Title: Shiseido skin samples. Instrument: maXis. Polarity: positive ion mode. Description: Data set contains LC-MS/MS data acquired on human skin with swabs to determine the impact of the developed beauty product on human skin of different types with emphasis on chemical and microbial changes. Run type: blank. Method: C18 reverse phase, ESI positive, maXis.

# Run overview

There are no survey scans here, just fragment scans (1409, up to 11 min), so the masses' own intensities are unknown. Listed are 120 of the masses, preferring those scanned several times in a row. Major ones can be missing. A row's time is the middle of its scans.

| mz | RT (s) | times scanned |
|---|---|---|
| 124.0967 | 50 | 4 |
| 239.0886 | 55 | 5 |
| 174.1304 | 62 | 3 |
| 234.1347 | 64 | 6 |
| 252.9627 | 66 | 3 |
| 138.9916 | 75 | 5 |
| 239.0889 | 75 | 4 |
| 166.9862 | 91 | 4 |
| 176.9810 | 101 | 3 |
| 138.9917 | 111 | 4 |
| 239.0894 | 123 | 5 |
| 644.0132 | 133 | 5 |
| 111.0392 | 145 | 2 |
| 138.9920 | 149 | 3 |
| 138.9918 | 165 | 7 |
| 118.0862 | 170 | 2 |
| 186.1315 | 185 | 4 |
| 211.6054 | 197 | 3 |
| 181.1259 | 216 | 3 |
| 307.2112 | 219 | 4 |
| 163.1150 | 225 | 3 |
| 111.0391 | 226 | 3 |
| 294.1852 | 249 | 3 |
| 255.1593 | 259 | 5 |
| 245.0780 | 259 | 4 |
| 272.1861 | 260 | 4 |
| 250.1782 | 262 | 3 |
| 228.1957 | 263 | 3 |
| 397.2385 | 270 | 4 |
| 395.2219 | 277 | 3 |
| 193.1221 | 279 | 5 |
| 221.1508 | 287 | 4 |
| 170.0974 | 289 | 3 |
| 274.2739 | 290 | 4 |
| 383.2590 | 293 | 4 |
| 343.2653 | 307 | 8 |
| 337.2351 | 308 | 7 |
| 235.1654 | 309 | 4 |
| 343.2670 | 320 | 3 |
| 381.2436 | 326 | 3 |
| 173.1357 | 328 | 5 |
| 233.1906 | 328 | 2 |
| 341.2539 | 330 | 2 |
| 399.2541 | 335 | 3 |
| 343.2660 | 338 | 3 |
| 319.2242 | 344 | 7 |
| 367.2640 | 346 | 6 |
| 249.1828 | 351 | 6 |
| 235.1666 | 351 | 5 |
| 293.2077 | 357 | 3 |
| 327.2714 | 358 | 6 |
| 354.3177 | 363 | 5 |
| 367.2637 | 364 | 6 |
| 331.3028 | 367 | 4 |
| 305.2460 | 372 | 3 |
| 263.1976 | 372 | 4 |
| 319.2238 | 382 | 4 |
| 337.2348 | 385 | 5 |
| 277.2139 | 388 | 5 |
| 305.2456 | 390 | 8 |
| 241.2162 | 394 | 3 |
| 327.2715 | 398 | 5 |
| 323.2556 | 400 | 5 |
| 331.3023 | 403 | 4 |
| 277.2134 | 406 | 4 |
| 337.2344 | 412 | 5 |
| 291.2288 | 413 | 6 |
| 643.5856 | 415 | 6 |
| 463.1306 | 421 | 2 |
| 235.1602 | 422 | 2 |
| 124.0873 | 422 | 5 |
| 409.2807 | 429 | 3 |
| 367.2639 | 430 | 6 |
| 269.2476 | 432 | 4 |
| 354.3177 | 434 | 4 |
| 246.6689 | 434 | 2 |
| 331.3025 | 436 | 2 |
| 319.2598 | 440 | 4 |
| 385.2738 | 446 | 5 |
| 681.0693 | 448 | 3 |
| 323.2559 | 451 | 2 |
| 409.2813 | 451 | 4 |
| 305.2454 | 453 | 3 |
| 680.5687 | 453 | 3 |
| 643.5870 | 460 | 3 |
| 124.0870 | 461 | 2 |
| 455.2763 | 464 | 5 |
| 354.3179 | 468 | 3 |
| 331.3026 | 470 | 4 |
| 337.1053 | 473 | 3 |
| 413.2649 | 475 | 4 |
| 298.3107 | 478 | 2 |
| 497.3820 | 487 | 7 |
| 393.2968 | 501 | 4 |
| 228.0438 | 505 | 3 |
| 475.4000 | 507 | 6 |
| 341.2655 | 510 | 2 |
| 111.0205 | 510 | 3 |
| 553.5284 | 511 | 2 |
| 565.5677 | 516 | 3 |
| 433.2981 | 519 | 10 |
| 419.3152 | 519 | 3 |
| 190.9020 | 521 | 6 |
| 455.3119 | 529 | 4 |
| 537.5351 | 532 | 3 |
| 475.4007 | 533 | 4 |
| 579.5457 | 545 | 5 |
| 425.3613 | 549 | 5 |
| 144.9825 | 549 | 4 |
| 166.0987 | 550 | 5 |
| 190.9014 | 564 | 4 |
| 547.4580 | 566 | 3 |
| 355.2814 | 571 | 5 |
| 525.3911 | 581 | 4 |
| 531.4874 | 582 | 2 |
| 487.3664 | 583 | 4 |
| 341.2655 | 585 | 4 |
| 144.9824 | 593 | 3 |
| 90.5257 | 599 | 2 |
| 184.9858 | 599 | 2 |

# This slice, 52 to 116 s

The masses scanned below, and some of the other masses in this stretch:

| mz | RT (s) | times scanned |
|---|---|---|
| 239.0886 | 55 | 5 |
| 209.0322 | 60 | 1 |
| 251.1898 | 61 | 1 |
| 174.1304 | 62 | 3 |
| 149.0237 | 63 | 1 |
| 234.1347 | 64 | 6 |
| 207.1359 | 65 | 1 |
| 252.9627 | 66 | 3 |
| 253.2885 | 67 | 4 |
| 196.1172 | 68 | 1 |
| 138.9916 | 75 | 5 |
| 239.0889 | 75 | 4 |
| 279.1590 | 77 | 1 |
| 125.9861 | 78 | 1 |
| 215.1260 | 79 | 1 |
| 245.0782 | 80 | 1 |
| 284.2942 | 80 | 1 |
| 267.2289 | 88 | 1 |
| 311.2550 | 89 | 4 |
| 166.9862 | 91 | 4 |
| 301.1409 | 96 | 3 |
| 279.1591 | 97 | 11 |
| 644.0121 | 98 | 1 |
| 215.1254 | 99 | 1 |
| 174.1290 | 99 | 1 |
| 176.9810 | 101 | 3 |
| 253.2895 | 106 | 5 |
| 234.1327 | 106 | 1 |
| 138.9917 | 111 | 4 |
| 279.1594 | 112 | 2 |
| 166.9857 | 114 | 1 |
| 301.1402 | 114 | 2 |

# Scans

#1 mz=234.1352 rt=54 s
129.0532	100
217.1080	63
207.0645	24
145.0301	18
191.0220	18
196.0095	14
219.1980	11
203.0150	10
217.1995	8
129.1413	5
Best ion formula, uncertain: C10H20NO5+. A better scan would help confirm this.
Peaks: m/z 129.0532 C6H9O3+; m/z 217.1080 C10H17O5+ (loss of NH3)

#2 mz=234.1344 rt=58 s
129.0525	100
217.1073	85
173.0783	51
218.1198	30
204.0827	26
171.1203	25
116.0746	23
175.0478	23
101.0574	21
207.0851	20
Best ion formula, uncertain: C10H20NO5+. Much of the strong signal is not assigned to this ion.

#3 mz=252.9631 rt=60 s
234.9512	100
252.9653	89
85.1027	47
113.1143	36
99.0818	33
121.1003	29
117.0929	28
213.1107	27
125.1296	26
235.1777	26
Likely inorganic or metal-containing ion. A better scan would help confirm this.

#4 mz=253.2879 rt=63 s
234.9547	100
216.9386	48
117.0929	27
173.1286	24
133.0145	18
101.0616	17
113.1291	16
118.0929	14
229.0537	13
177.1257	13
Formula: undetermined. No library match.

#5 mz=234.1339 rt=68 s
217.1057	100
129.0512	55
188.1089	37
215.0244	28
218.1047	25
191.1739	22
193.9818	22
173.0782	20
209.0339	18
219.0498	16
Best ion formula, uncertain: C10H20NO5+. Much of the strong signal is not assigned to this ion.

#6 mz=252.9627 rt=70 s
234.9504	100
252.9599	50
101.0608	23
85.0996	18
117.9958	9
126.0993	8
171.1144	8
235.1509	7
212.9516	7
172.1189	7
Likely inorganic or metal-containing ion. A better scan would help confirm this.

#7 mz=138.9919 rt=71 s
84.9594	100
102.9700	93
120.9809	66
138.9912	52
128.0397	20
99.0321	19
Probably not a sample metabolite as such: calcium adduct ion, CaCH7O5+.

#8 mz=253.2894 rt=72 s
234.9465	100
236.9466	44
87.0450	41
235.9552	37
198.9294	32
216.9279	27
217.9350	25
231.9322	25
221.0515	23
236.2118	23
Formula: undetermined. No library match.

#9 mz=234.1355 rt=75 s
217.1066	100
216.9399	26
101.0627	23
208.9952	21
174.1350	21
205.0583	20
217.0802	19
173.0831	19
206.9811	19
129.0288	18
Formula: undetermined. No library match.

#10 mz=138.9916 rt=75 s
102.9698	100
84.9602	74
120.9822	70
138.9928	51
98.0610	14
Probably not a sample metabolite as such: calcium adduct ion, CaCH7O5+.

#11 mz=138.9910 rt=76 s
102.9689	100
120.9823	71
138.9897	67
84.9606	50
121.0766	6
Probably not a sample metabolite as such: calcium adduct ion, CaCH7O5+.

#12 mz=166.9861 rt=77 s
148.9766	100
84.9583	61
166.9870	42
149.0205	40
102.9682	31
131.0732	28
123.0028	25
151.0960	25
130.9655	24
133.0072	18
Mass differences fit H2O to 148.9766, 2 H2O to 130.9655. Formula: undetermined. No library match.

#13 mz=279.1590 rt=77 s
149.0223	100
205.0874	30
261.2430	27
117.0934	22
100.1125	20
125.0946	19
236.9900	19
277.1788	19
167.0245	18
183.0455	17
Likely formula C16H22O4 ([M+H]+, ion C16H23O4+). Much of the strong signal is not assigned to this ion.

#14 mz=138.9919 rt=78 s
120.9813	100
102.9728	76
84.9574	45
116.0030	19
Probably not a sample metabolite as such: calcium adduct ion, CaCH7O5+.

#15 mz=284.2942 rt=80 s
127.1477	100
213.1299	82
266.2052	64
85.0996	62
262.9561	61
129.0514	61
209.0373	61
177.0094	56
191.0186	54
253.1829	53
Best ion formula, uncertain: C18H38NO+. Much of the strong signal is not assigned to this ion.

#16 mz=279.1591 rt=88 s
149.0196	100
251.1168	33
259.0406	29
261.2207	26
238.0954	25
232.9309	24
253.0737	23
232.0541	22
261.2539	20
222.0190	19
Composition C16H23O4+; not identified further. A better scan would help confirm this. Much of the strong signal is not assigned to this ion.

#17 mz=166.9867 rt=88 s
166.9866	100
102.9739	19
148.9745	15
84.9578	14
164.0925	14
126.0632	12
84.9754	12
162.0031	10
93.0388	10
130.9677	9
Likely inorganic or metal-containing ion. A better scan would help confirm this.

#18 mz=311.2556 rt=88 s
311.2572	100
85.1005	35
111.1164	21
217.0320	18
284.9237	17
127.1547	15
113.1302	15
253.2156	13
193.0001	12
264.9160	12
Small ions: 111.1164 C8H15+, 85.1005 C6H13+. Formula: undetermined. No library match.

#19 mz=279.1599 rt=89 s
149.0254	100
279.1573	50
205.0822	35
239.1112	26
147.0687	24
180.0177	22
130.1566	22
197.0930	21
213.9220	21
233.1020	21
Best ion formula, uncertain: C16H23O4+. Much of the strong signal is not assigned to this ion.

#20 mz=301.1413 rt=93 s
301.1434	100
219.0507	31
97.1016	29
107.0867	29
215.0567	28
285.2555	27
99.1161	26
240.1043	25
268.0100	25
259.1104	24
Composition C16H22NaO4+; not identified further. This ion alone may not settle the call.

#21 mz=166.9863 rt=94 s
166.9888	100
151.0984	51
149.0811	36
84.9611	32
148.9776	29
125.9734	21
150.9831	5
Likely inorganic or metal-containing ion. A better scan would help confirm this.

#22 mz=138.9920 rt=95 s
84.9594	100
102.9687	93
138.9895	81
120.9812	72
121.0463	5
Probably not a sample metabolite as such: calcium adduct ion, CaCH7O5+.

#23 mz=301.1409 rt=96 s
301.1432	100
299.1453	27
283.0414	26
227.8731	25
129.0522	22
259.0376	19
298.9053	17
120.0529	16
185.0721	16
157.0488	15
Best ion formula, uncertain: C16H22NaO4+. This ion alone may not settle the call.

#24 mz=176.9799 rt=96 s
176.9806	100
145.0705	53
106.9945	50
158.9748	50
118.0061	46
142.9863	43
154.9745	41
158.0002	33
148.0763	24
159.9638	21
Best ion formula, uncertain: C6H2NaO5+. This ion alone may not settle the call. Much of the strong signal is not assigned to this ion.

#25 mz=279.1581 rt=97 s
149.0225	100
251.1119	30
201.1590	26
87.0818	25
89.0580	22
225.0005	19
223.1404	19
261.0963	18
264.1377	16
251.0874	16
Likely formula C16H22O4 ([M+H]+, ion C16H23O4+). Class: Benzene and substituted derivatives. A better scan would help confirm this.
Peaks: m/z 87.0818 C5H11O+; m/z 149.0225 C8H5O3+

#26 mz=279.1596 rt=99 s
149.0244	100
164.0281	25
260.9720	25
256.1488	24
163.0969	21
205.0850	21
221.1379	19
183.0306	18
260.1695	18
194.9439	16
Tentatively Dibutyl phthalate, CCCCOC(=O)c1ccccc1C(=O)OCCCC or a related isomer (C16H22O4, [M+H]+).

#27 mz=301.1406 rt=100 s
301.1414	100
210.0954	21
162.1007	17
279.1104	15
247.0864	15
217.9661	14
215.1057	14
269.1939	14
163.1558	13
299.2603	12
Best ion formula, uncertain: C16H22NaO4+. This ion alone may not settle the call. Much of the strong signal is not assigned to this ion.

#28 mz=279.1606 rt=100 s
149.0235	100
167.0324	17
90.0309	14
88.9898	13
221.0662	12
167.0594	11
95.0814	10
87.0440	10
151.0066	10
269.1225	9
Likely formula C16H22O4 ([M+H]+, ion C16H23O4+). Class: Benzene and substituted derivatives.
Peaks: m/z 87.0440 C4H7O2+; m/z 149.0235 C8H5O3+; m/z 167.0324 C8H7O4+

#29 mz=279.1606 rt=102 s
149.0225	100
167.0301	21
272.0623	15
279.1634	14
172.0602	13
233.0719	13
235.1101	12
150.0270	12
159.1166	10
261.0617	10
Likely formula C16H22O4 ([M+H]+, ion C16H23O4+).

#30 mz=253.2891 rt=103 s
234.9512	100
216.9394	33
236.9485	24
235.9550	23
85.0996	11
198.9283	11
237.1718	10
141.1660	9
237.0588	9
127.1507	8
Small ions: 85.0996 C6H13+. Formula: undetermined. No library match.

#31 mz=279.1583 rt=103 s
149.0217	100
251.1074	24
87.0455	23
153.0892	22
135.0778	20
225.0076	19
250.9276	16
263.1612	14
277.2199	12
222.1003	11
Likely formula C16H22O4 ([M+H]+, ion C16H23O4+). Class: Benzene and substituted derivatives. A better scan would help confirm this.
Peaks: m/z 87.0455 C4H7O2+; m/z 149.0217 C8H5O3+

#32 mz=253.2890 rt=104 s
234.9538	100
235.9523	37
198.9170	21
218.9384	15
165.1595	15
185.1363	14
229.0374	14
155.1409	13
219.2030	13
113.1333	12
Small ions: 113.1333 C8H17+. Formula: undetermined. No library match.

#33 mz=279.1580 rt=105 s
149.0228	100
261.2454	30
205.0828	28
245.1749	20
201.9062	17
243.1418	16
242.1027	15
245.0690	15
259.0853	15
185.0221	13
Tentatively Dibutyl phthalate, CCCCOC(=O)c1ccccc1C(=O)OCCCC or a related isomer (C16H22O4, [M+H]+). Much of the strong signal is not assigned to this ion.

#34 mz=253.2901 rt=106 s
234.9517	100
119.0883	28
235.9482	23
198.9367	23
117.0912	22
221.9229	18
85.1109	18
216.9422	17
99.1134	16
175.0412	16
Formula: undetermined. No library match.

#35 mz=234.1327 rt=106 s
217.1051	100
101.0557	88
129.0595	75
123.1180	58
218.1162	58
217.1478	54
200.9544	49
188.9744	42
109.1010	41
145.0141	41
Tentatively Lactone G (AA-DEG), O=C1CCCCC(=O)OCCOCCO1 (C10H16O5, [M+NH4]+). Much of the strong signal is not assigned to this ion.

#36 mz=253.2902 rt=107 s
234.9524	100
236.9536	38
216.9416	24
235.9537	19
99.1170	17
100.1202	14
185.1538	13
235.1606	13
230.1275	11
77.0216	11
Small ions: 99.1170 C7H15+. Formula: undetermined. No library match.

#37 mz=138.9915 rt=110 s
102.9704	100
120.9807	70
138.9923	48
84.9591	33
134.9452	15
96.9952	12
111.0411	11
Probably not a sample metabolite as such: calcium adduct ion, CaCH7O5+.

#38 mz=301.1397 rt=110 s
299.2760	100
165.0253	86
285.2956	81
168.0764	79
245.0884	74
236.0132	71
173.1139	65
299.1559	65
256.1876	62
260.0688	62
Best ion formula, uncertain: C16H22NaO4+. This ion alone may not settle the call.

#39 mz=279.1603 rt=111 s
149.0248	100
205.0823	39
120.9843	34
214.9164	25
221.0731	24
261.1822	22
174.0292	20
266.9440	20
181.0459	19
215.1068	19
Likely formula C16H22O4 ([M+H]+, ion C16H23O4+). Much of the strong signal is not assigned to this ion.

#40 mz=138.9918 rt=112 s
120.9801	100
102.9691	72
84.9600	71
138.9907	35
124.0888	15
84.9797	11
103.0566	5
Probably not a sample metabolite as such: calcium adduct ion, CaCH7O5+.

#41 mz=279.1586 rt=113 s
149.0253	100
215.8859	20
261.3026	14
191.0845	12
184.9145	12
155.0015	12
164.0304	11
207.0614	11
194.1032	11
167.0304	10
Best ion formula, uncertain: C16H23O4+. A better scan would help confirm this.

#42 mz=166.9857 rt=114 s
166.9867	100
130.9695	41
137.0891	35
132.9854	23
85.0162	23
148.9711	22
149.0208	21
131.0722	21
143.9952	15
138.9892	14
Likely inorganic or metal-containing ion. A better scan would help confirm this.

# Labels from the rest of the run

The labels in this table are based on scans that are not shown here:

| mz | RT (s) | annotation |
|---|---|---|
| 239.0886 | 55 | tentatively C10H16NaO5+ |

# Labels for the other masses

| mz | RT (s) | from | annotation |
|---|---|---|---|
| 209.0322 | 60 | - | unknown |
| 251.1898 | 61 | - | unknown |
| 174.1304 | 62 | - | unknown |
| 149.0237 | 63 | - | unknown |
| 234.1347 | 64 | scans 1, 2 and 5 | tentatively C10H20NO5+ |
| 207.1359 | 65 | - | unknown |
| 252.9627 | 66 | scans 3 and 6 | probably an inorganic or metal-containing ion |
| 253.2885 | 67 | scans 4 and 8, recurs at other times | unknown (perhaps background, or a peak's tail) |
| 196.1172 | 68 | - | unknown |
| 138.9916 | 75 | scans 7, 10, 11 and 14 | probably a calcium adduct ion |
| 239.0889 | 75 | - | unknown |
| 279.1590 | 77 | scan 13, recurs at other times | probably C16H22O4 [M+H]+ (the spectrum may be mixed) (perhaps background, or a peak's tail) |
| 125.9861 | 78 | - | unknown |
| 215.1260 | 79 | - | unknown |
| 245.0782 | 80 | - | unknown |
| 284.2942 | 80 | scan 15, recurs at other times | tentatively C18H38NO+ (the spectrum may be mixed) (perhaps background, or a peak's tail) |
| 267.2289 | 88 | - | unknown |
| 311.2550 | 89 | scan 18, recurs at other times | unknown (perhaps background, or a peak's tail) |
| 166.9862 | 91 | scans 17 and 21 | probably an inorganic or metal-containing ion |
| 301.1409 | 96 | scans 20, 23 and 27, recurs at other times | probably C16H22NaO4+ (perhaps background, or a peak's tail) |
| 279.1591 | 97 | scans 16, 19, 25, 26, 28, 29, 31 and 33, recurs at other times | tentatively Dibutyl phthalate or an isomer, C16H22O4 [M+H]+, usually a lab contaminant (perhaps background, or a peak's tail) |
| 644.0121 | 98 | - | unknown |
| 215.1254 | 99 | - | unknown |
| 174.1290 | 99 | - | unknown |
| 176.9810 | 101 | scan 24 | tentatively C6H2NaO5+ (the spectrum may be mixed) |
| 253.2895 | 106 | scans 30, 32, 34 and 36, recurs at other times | unknown (perhaps background, or a peak's tail) |
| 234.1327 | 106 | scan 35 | tentatively Lactone G (AA-DEG), C10H16O5 [M+NH4]+ (the spectrum may be mixed), usually a lab contaminant |
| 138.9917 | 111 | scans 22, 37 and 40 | probably a calcium adduct ion |
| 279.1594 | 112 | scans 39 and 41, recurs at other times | probably C16H22O4 [M+H]+ (the spectrum may be mixed) (perhaps background, or a peak's tail) |
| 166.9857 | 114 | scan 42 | probably an inorganic or metal-containing ion |
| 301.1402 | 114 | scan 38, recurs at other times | tentatively C16H22NaO4+ (perhaps background, or a peak's tail) |